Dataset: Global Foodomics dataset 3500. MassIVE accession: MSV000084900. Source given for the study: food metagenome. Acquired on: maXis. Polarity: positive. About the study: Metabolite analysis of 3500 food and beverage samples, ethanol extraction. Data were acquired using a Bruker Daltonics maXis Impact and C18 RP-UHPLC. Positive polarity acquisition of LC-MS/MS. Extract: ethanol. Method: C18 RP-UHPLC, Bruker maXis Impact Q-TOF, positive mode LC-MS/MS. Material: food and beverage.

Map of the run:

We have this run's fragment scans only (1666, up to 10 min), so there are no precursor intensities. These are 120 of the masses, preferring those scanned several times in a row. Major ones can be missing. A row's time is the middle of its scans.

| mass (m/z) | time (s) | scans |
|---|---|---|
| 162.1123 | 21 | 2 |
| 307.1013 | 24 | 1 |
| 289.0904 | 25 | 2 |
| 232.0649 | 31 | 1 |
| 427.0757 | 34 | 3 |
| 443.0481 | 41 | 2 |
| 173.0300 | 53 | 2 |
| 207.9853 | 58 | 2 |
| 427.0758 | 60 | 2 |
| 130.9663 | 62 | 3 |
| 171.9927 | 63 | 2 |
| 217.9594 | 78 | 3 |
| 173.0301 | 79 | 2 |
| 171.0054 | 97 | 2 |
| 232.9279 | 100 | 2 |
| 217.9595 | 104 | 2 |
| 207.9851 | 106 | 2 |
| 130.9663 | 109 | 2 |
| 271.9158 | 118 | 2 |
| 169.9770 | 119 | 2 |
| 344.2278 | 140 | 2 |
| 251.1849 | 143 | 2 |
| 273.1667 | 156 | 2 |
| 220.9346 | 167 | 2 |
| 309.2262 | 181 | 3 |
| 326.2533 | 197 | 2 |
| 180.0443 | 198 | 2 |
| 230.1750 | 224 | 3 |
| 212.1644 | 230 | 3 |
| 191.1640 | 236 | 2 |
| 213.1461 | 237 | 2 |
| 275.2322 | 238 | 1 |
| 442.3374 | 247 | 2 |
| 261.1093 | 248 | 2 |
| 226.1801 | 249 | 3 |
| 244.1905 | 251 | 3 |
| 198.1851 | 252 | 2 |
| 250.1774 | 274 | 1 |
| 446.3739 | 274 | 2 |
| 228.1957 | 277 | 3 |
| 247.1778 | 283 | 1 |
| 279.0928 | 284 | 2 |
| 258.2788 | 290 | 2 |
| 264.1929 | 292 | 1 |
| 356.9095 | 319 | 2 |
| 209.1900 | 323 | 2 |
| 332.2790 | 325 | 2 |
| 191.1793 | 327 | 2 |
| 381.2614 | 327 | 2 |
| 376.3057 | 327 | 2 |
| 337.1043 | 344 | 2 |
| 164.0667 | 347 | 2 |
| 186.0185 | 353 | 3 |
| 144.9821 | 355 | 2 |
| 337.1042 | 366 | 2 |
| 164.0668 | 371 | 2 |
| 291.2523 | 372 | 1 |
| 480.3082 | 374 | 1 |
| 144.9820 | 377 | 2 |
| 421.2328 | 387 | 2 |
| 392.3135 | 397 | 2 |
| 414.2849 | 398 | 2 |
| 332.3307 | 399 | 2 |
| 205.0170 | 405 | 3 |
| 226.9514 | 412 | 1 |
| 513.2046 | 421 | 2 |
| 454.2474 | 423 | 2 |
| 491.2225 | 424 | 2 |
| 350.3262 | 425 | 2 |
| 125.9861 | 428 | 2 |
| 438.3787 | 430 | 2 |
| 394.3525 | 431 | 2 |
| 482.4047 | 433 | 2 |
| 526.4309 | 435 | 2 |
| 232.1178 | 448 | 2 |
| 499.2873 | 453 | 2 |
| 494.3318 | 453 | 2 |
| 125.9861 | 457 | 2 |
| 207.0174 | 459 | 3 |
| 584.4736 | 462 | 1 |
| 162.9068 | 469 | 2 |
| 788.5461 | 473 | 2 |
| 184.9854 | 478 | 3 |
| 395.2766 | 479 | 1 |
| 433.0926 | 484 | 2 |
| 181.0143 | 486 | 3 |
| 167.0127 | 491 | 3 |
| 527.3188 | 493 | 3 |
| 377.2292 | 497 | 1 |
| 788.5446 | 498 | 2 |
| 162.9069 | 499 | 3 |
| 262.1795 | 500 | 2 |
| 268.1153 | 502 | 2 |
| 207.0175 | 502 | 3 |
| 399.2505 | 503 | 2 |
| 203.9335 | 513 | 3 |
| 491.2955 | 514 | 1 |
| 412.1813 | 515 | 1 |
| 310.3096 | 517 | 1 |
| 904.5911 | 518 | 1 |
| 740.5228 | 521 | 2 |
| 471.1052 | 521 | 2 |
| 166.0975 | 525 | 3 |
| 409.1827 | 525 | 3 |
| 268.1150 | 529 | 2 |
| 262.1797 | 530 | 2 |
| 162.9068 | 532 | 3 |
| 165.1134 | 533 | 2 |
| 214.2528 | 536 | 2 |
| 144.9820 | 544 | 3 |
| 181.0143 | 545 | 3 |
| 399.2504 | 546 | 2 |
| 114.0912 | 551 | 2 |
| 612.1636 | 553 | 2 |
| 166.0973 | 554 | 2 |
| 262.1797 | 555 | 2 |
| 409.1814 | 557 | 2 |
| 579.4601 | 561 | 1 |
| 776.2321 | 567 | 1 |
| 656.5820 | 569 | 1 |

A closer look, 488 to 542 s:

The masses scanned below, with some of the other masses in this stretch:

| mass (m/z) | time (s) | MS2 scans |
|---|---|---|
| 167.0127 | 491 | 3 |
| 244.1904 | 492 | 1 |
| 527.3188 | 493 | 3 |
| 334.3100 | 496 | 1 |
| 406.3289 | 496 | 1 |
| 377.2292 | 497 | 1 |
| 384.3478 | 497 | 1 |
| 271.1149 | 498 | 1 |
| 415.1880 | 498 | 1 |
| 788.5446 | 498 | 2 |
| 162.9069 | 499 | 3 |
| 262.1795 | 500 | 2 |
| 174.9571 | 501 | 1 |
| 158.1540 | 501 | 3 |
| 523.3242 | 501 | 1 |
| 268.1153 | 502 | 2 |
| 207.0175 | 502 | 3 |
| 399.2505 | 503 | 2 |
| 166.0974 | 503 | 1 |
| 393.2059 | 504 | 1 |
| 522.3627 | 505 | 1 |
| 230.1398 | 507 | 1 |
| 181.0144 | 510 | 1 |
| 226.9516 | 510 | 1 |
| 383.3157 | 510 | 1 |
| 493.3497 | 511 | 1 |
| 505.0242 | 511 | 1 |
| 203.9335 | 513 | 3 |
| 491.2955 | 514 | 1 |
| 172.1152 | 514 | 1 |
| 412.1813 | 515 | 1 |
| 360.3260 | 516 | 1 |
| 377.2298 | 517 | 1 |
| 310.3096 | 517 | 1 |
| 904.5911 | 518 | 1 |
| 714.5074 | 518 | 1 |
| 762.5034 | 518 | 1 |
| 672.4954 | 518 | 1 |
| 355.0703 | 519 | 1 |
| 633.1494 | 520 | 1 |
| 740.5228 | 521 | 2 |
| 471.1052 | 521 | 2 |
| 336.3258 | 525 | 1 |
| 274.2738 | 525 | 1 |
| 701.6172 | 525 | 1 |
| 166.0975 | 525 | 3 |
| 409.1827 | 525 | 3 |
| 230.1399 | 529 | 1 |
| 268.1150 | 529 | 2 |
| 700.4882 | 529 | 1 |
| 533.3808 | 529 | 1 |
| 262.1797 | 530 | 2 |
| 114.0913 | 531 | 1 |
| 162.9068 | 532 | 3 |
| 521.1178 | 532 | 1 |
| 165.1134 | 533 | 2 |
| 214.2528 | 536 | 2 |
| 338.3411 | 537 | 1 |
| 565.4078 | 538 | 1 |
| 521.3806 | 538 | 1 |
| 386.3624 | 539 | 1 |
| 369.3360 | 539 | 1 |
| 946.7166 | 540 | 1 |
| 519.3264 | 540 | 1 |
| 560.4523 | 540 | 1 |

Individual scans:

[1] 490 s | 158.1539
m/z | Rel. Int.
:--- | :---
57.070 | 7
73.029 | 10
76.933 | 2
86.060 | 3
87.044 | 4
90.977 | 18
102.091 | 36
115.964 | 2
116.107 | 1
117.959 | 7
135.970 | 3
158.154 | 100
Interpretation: Tentative composition C9H20NO+.
Peak assignments: 158.154 precursor; 102.091 C5H12NO+ (loss of C4H8); 86.060 C4H8NO+ (loss of C5H12); 57.070 C4H9+

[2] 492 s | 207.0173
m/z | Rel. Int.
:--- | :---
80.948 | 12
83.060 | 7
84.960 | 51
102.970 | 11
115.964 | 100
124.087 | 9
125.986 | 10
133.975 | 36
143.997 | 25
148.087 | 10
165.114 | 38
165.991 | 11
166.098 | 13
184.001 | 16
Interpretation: Low-mass fragments fit 83.060 C4H7N2+. No confident formula. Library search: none.

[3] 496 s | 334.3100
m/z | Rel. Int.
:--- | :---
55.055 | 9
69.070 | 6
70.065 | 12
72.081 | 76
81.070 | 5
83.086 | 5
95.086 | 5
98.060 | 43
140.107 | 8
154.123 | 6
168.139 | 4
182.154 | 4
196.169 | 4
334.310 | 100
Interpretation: Ion formula C22H40NO+; adduct and structure open.
Peak assignments: 334.310 precursor; 196.169 C12H22NO+; 182.154 C11H20NO+; 168.139 C10H18NO+; 154.123 C9H16NO+; 140.107 C8H14NO+; 98.060 C5H8NO+; 95.086 C7H11+; 83.086 C6H11+; 81.070 C6H9+; 72.081 C4H10N+; 70.065 C4H8N+; 69.070 C5H9+; 55.055 C4H7+

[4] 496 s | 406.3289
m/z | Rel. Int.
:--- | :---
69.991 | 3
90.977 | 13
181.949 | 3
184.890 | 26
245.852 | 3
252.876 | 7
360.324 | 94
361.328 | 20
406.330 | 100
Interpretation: Ion C23H45NNaO3+, likely [M+Na]+ of C23H45NO3; structure open. Another ion of the same compound would help confirm this.
Peak assignments: 406.330 precursor; 360.324 C22H43NNaO+ (loss of CH2O2)

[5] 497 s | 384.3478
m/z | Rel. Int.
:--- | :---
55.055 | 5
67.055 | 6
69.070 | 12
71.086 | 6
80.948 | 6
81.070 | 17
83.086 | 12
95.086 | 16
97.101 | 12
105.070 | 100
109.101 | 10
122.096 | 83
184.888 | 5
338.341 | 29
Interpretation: Appears at about the same time as scan 4, and the two masses fit one molecule, C23H45NO3, as [M+Na]+ there and [M+H]+ here. The ion is then C23H46NO3+.
Candidates for C23H45NO3 [M+H]+, with the chance of each: 23-amino-23-oxotricosanoic acid, NC(=O)CCCCCCCCCCCCCCCCCCCCCC(=O)O 0.23; not listed 0.77
Peak assignments: 338.341 C22H44NO+ (loss of CH2O2); 122.096 C8H12N+; 109.101 C8H13+; 105.070 C8H9+; 97.101 C7H13+; 95.086 C7H11+; 83.086 C6H11+; 81.070 C6H9+; 71.086 C5H11+; 69.070 C5H9+; 67.055 C5H7+; 55.055 C4H7+

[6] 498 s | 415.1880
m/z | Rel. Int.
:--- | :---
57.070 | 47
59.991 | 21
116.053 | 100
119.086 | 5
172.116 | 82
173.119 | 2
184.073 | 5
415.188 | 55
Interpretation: Ion C18H36N2NaOS3+, likely [M+Na]+ of C18H36N2OS3; structure open. Another ion of the same compound would help confirm this.
Peak assignments: 415.188 precursor; 172.116 C9H18NS+; 119.086 C9H11+; 116.053 C5H10NS+; 59.991 CH2NS+; 57.070 C4H9+

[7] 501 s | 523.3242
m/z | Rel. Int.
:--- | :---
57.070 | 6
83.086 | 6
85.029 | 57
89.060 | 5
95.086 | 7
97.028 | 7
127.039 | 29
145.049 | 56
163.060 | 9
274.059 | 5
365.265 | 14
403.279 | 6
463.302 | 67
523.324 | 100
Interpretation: Ion C27H48NaO8+, likely [M+Na]+ of C27H48O8; structure open.
Candidates for C27H48O8 [M+Na]+, with the chance of each: 2,3-diacetyloxypropyl 12-acetyloxyoctadecanoate, CCCCCCC(CCCCCCCCCCC(=O)OCC(COC(C)=O)OC(C)=O)OC(C)=O 0.08; 1,3-diacetyloxypropan-2-yl 12-acetyloxyoctadecanoate, CCCCCCC(CCCCCCCCCCC(=O)OC(COC(C)=O)COC(C)=O)OC(C)=O 0.05; not listed 0.87
Peak assignments: 523.324 precursor; 463.302 C25H44NaO6+ (loss of C2H4O2); 365.265 C20H38NaO4+; 163.060 C6H11O5+; 145.049 C6H9O4+; 127.039 C6H7O3+; 97.028 C5H5O2+; 95.086 C7H11+; 85.029 C4H5O2+; 83.086 C6H11+; 57.070 C4H9+

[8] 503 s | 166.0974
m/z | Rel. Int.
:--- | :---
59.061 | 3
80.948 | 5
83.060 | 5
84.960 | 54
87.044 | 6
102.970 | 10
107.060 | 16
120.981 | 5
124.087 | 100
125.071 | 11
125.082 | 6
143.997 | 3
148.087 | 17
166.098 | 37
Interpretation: Ion C8H12N3O+, likely [M+H]+ of C8H11N3O; structure open.
Candidates for C8H11N3O [M+H]+, with the chance of each: N-(2,4-diaminophenyl)acetamide, CC(=O)Nc1ccc(N)cc1N 0.08; CC(=O)Nc1cnc(C)nc1C (in silico) 0.05; N-(2,5-dimethylpyrimidin-4-yl)acetamide, CC(=O)Nc1nc(C)ncc1C (in silico) 0.03; not listed 0.84
Peak assignments: 166.098 precursor; 148.087 C8H10N3+ (loss of H2O); 125.071 C6H9N2O+ (loss of C2H3N); 124.087 C6H10N3+ (loss of C2H2O); 107.060 C6H7N2+ (loss of C2H5NO); 83.060 C4H7N2+ (loss of C4H5NO)

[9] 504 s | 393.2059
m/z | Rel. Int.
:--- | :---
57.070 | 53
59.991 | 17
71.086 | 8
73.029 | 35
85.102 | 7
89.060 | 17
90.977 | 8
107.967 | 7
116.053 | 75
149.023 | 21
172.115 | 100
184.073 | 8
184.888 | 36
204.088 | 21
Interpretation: Ion C18H37N2OS3+, likely [M+H]+ of C18H36N2OS3; structure open. A better scan would help confirm this.
Candidates for C18H36N2OS3 [M+H]+, with the chance of each: CCCCN(CCCC)C(=O)SSC(=S)N(CCCC)CCCC (in silico) 0.13; not listed 0.87
Peak assignments: 204.088 C9H18NS2+; 172.115 C9H18NS+; 116.053 C5H10NS+; 85.102 C6H13+; 71.086 C5H11+; 59.991 CH2NS+; 57.070 C4H9+

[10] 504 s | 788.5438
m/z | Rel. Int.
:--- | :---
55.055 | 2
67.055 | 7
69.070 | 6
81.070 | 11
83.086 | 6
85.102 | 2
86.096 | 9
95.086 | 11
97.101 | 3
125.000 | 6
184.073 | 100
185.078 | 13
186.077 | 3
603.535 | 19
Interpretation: Probably PS 36:2, C42H78NO10P, as [M+H]+.
Peak assignments: 603.535 C39H71O4+; 184.073 C5H15NO4P+; 125.000 C2H6O4P+; 95.086 C7H11+; 86.096 C5H12N+; 83.086 C6H11+; 81.070 C6H9+; 69.070 C5H9+; 67.055 C5H7+

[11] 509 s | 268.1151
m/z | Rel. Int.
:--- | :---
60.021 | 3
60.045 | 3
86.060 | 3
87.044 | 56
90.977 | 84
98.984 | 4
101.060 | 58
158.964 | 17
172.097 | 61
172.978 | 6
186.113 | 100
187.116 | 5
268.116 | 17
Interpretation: Low-mass fragments fit 172.097 C8H14NO3+, 101.060 C5H9O2+, 87.044 C4H7O2+. No confident formula. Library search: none.

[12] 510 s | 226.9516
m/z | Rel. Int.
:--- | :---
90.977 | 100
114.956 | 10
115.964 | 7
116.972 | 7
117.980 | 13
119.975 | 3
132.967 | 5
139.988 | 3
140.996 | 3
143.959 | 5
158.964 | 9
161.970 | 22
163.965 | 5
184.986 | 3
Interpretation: Likely salt cluster ion.

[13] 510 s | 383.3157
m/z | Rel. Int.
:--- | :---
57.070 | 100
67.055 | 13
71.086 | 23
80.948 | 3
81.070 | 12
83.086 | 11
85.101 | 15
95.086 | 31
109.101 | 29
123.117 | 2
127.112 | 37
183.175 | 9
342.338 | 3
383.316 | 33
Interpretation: Tentative composition C23H43O4+.
Peak assignments: 383.316 precursor; 183.175 C12H23O+; 127.112 C8H15O+; 109.101 C8H13+; 95.086 C7H11+; 85.101 C6H13+; 83.086 C6H11+; 81.070 C6H9+; 71.086 C5H11+; 67.055 C5H7+; 57.070 C4H9+

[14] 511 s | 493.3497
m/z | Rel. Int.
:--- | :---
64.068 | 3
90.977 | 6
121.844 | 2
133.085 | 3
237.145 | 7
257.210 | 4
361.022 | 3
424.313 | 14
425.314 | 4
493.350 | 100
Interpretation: Ion formula C27H50NaO6+; adduct and structure open. A better scan would help confirm this.

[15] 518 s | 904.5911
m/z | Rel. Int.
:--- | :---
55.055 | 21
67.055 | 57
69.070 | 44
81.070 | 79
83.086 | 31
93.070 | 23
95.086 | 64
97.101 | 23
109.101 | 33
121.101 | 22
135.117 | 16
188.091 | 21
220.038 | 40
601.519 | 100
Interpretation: Ion C47H87NO13P+, likely [M+H]+ of C47H86NO13P; structure open. Class: Glycerophospholipids.
Candidates for C47H86NO13P [M+H]+, with the chance of each: CCCCCC=CCC=CCCCCCCCC(=O)OC(COC(=O)CCCCCCCC=CCCCCCCCC)COP(=O)(O)OCCNCC1(O)OCC(O)C(O)C1O (in silico) 0.21; CCCCCC=CCC=CCC=CCCCCCCC(=O)OC(COC(=O)CCCCCCCCCCCCCCC)COP(=O)(O)OCCNCC1(O)OCC(O)C(O)C1O 0.06; not listed 0.73
Peak assignments: 601.519 C39H69O4+; 220.038 C7H11NO5P+; 188.091 C8H14NO4+; 135.117 C10H15+; 121.101 C9H13+; 109.101 C8H13+; 97.101 C7H13+; 95.086 C7H11+; 93.070 C7H9+; 83.086 C6H11+; 81.070 C6H9+; 69.070 C5H9+; 67.055 C5H7+; 55.055 C4H7+

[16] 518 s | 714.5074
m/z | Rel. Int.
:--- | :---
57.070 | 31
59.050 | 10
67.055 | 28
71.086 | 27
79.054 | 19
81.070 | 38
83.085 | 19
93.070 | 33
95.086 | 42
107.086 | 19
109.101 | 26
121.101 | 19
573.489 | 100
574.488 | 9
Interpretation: Ion formula C39H73NO8P+; adduct and structure open. Class: Glycerophospholipids.
Peak assignments: 573.489 C37H65O4+; 121.101 C9H13+; 109.101 C8H13+; 107.086 C8H11+; 95.086 C7H11+; 93.070 C7H9+; 83.085 C6H11+; 81.070 C6H9+; 79.054 C6H7+; 71.086 C5H11+; 67.055 C5H7+; 59.050 C3H7O+; 57.070 C4H9+

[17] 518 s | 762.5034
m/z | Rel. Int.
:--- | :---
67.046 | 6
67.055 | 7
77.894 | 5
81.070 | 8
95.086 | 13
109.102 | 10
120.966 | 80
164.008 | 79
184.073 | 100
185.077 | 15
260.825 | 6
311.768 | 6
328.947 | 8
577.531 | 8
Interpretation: Ion formula C41H74NNaO8P+; adduct and structure open. Class: Glycerophospholipids.
Peak assignments: 577.531 C39H70NaO+; 164.008 C2H8NNaO4P+; 109.102 C8H13+; 95.086 C7H11+; 81.070 C6H9+; 67.055 C5H7+

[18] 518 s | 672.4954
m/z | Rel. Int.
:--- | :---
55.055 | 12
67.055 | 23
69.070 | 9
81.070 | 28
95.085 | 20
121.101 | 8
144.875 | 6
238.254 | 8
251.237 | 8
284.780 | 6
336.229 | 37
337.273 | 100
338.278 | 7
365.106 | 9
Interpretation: Ion formula C37H71NO7P+; adduct and structure open.
Peak assignments: 337.273 C21H37O3+; 336.229 C16H35NO4P+; 251.237 C17H31O+; 238.254 C16H32N+; 121.101 C9H13+; 95.085 C7H11+; 81.070 C6H9+; 69.070 C5H9+; 67.055 C5H7+; 55.055 C4H7+

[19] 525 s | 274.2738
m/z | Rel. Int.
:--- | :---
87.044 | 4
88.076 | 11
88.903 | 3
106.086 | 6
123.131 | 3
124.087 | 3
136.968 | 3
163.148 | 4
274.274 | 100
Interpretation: Ion formula C16H36NO2+; adduct and structure open.
Peak assignments: 274.274 precursor; 106.086 C4H12NO2+; 88.076 C4H10NO+; 87.044 C4H7O2+

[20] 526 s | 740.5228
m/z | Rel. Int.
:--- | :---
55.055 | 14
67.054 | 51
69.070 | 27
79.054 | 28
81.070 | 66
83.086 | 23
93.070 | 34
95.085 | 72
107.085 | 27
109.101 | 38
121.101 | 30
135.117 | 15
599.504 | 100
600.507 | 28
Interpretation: Level 3: PE 36:4 | C41H74NO8P | [M+H]+. Only the total of carbons and double bonds is known.
Peak assignments: 599.504 C39H67O4+; 135.117 C10H15+; 121.101 C9H13+; 109.101 C8H13+; 107.085 C8H11+; 95.085 C7H11+; 93.070 C7H9+; 83.086 C6H11+; 81.070 C6H9+; 79.054 C6H7+; 69.070 C5H9+; 67.054 C5H7+; 55.055 C4H7+

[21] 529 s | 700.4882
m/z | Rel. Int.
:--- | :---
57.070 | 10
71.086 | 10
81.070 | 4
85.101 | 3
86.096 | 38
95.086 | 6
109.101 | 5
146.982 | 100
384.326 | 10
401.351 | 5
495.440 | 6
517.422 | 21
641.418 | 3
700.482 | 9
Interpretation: Lipid PC 28:0 (C36H72NO8P, [M+Na]+); chains and positions are not fixed.
Peak assignments: 700.482 precursor; 517.422 C31H58NaO4+; 384.326 C26H42NO+; 146.982 C2H5NaO4P+; 109.101 C8H13+; 95.086 C7H11+; 86.096 C5H12N+; 71.086 C5H11+; 57.070 C4H9+

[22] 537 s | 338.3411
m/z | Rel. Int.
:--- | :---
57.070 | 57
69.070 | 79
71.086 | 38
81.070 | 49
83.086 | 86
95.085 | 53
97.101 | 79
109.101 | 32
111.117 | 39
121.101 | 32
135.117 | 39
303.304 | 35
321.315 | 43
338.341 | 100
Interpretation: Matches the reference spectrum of FA 22:1 amide: C22H43NO, ion [M+H]+.
Peak assignments: 338.341 precursor; 321.315 C22H41O+ (loss of NH3); 303.304 C22H39+ (loss of H2O + NH3); 135.117 C10H15+; 121.101 C9H13+; 111.117 C8H15+; 109.101 C8H13+; 97.101 C7H13+; 95.085 C7H11+; 83.086 C6H11+; 81.070 C6H9+; 71.086 C5H11+; 69.070 C5H9+; 57.070 C4H9+

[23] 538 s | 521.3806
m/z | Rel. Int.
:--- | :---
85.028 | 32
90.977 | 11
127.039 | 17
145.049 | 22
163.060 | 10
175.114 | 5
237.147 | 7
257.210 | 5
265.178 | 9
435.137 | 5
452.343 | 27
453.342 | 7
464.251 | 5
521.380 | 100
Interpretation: Low-mass fragments fit 85.028 C4H5O2+. No confident formula. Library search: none.

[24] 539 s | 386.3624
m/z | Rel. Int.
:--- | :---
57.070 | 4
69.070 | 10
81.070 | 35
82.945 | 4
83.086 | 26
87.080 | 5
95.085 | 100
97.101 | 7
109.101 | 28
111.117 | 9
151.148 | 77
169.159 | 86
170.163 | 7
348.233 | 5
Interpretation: Ion C23H48NO3+, likely [M+NH4]+ of C23H44O3; structure open.
Peak assignments: 169.159 C11H21O+; 151.148 C11H19+; 111.117 C8H15+; 109.101 C8H13+; 97.101 C7H13+; 95.085 C7H11+; 87.080 C5H11O+; 83.086 C6H11+; 81.070 C6H9+; 69.070 C5H9+; 57.070 C4H9+

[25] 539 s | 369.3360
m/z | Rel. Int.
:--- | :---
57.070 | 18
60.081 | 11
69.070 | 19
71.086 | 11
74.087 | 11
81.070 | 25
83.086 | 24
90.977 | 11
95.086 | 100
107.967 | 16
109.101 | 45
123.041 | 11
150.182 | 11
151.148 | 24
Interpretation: Appears at about the same time as scan 24, and the two masses fit one molecule, C23H44O3, as [M+NH4]+ there and [M+H]+ here. That would make the ion C23H45O3+.
Peak assignments: 151.148 C11H19+; 109.101 C8H13+; 95.086 C7H11+; 83.086 C6H11+; 81.070 C6H9+; 71.086 C5H11+; 69.070 C5H9+; 57.070 C4H9+

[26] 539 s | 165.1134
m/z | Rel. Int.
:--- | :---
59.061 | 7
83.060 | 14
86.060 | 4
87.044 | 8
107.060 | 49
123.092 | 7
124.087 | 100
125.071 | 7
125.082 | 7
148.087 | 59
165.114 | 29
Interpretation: Ion formula C8H13N4+; adduct and structure open.
Peak assignments: 165.114 precursor; 148.087 C8H10N3+ (loss of NH3); 125.082 C5H9N4+ (loss of C3H4); 124.087 C6H10N3+ (loss of C2H3N); 123.092 C7H11N2+ (loss of CH2N2); 107.060 C6H7N2+ (loss of C2H6N2); 83.060 C4H7N2+ (loss of C4H6N2); 59.061 C2H7N2+

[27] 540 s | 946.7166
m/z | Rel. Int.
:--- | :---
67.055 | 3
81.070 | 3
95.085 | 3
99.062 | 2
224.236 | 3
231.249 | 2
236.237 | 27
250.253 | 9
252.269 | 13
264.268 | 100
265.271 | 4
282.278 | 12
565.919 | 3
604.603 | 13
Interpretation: Ion C52H100NO13+, likely [M+H]+ of C52H99NO13; structure open.
Peak assignments: 604.603 C40H78NO2+; 282.278 C18H36NO+; 264.268 C18H34N+; 252.269 C17H34N+; 250.253 C17H32N+; 236.237 C16H30N+

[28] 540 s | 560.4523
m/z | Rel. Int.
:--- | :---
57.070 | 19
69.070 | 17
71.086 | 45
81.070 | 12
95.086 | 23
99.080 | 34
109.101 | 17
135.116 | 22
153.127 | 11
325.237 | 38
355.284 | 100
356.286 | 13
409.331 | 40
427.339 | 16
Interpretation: Tentative composition C31H62NO7+.
Peak assignments: 355.284 C21H39O4+; 153.127 C10H17O+; 135.116 C10H15+; 109.101 C8H13+; 99.080 C6H11O+; 95.086 C7H11+; 81.070 C6H9+; 71.086 C5H11+; 69.070 C5H9+; 57.070 C4H9+

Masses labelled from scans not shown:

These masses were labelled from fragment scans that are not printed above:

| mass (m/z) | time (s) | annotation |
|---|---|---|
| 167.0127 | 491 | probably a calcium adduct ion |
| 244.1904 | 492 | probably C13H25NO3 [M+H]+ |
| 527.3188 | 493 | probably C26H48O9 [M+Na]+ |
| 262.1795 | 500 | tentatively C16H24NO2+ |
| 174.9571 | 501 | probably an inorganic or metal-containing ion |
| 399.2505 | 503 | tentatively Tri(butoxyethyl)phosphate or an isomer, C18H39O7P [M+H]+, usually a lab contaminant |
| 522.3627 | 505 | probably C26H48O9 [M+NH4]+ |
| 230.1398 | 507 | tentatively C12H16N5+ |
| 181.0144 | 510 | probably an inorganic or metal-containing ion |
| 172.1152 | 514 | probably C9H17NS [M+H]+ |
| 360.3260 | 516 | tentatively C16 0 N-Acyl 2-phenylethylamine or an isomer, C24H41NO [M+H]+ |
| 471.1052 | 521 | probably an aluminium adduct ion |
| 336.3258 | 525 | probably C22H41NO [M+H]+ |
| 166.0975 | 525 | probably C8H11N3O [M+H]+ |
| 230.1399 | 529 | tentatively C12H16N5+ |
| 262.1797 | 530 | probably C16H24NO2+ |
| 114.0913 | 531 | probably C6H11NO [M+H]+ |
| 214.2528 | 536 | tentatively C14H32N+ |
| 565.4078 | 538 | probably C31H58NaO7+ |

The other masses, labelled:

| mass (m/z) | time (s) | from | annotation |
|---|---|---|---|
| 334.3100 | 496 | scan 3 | C22H40NO+ |
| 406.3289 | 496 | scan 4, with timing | probably [M+Na]+ of the molecule that gives 384.3478 (C23H45NO3) |
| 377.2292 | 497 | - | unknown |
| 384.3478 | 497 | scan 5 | probably C23H45NO3 [M+H]+ |
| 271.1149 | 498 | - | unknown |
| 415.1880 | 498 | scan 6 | probably C18H36N2OS3 [M+Na]+ |
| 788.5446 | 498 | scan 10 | likely PS 36:2, C42H78NO10P [M+H]+ |
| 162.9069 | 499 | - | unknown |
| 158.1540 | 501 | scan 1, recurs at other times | tentatively C9H20NO+ (perhaps background, or a peak's tail) |
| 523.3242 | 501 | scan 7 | probably C27H48O8 [M+Na]+ |
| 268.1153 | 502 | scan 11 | unknown |
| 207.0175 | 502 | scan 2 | unknown |
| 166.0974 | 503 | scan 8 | probably C8H11N3O [M+H]+ |
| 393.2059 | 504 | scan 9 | probably C18H36N2OS3 [M+H]+ |
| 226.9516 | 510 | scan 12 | probably a salt cluster ion |
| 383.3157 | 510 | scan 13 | tentatively C23H43O4+ |
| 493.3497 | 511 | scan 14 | probably C27H50NaO6+ |
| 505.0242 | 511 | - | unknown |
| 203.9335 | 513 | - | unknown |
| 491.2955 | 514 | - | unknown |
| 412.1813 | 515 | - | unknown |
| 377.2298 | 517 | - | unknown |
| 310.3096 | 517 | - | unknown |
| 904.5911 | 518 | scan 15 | probably C47H86NO13P [M+H]+ |
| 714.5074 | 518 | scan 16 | C39H73NO8P+ |
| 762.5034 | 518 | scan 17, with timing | probably [M+Na]+ of the molecule that gives 740.5228 (PE 36:4) |
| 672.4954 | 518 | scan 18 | C37H71NO7P+ |
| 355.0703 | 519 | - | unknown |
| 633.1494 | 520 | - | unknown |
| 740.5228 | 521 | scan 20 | PE 36:4, C41H74NO8P [M+H]+ |
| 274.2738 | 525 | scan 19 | C16H36NO2+ |
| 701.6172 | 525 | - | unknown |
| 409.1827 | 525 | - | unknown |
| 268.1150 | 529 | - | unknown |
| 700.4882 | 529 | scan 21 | PC 28:0, C36H72NO8P [M+Na]+ |
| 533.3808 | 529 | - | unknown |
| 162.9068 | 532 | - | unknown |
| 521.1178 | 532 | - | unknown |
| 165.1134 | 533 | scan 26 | C8H13N4+ |
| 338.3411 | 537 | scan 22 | putatively FA 22:1 amide, C22H43NO [M+H]+, usually a lab contaminant |
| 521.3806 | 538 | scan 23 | unknown |
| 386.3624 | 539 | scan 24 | probably C23H44O3 [M+NH4]+ |
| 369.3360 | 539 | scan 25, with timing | probably [M+H]+ of the molecule that gives 386.3624 (C23H44O3) |
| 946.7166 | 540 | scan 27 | probably C52H99NO13 [M+H]+ |
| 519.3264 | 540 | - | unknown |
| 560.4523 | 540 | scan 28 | tentatively C31H62NO7+ |

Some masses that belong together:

- At 497 s, 2 masses probably come from one molecule, C23H45NO3: 384.3478 [M+H]+ and 406.3289 [M+Na]+.
- At 521 s, 2 masses probably come from one molecule, PE 36:4 (C41H74NO8P): 740.5228 [M+H]+ and 762.5034 [M+Na]+.
- At 539 s, 2 masses probably come from one molecule, C23H44O3: 386.3624 [M+NH4]+ and 369.3360 [M+H]+.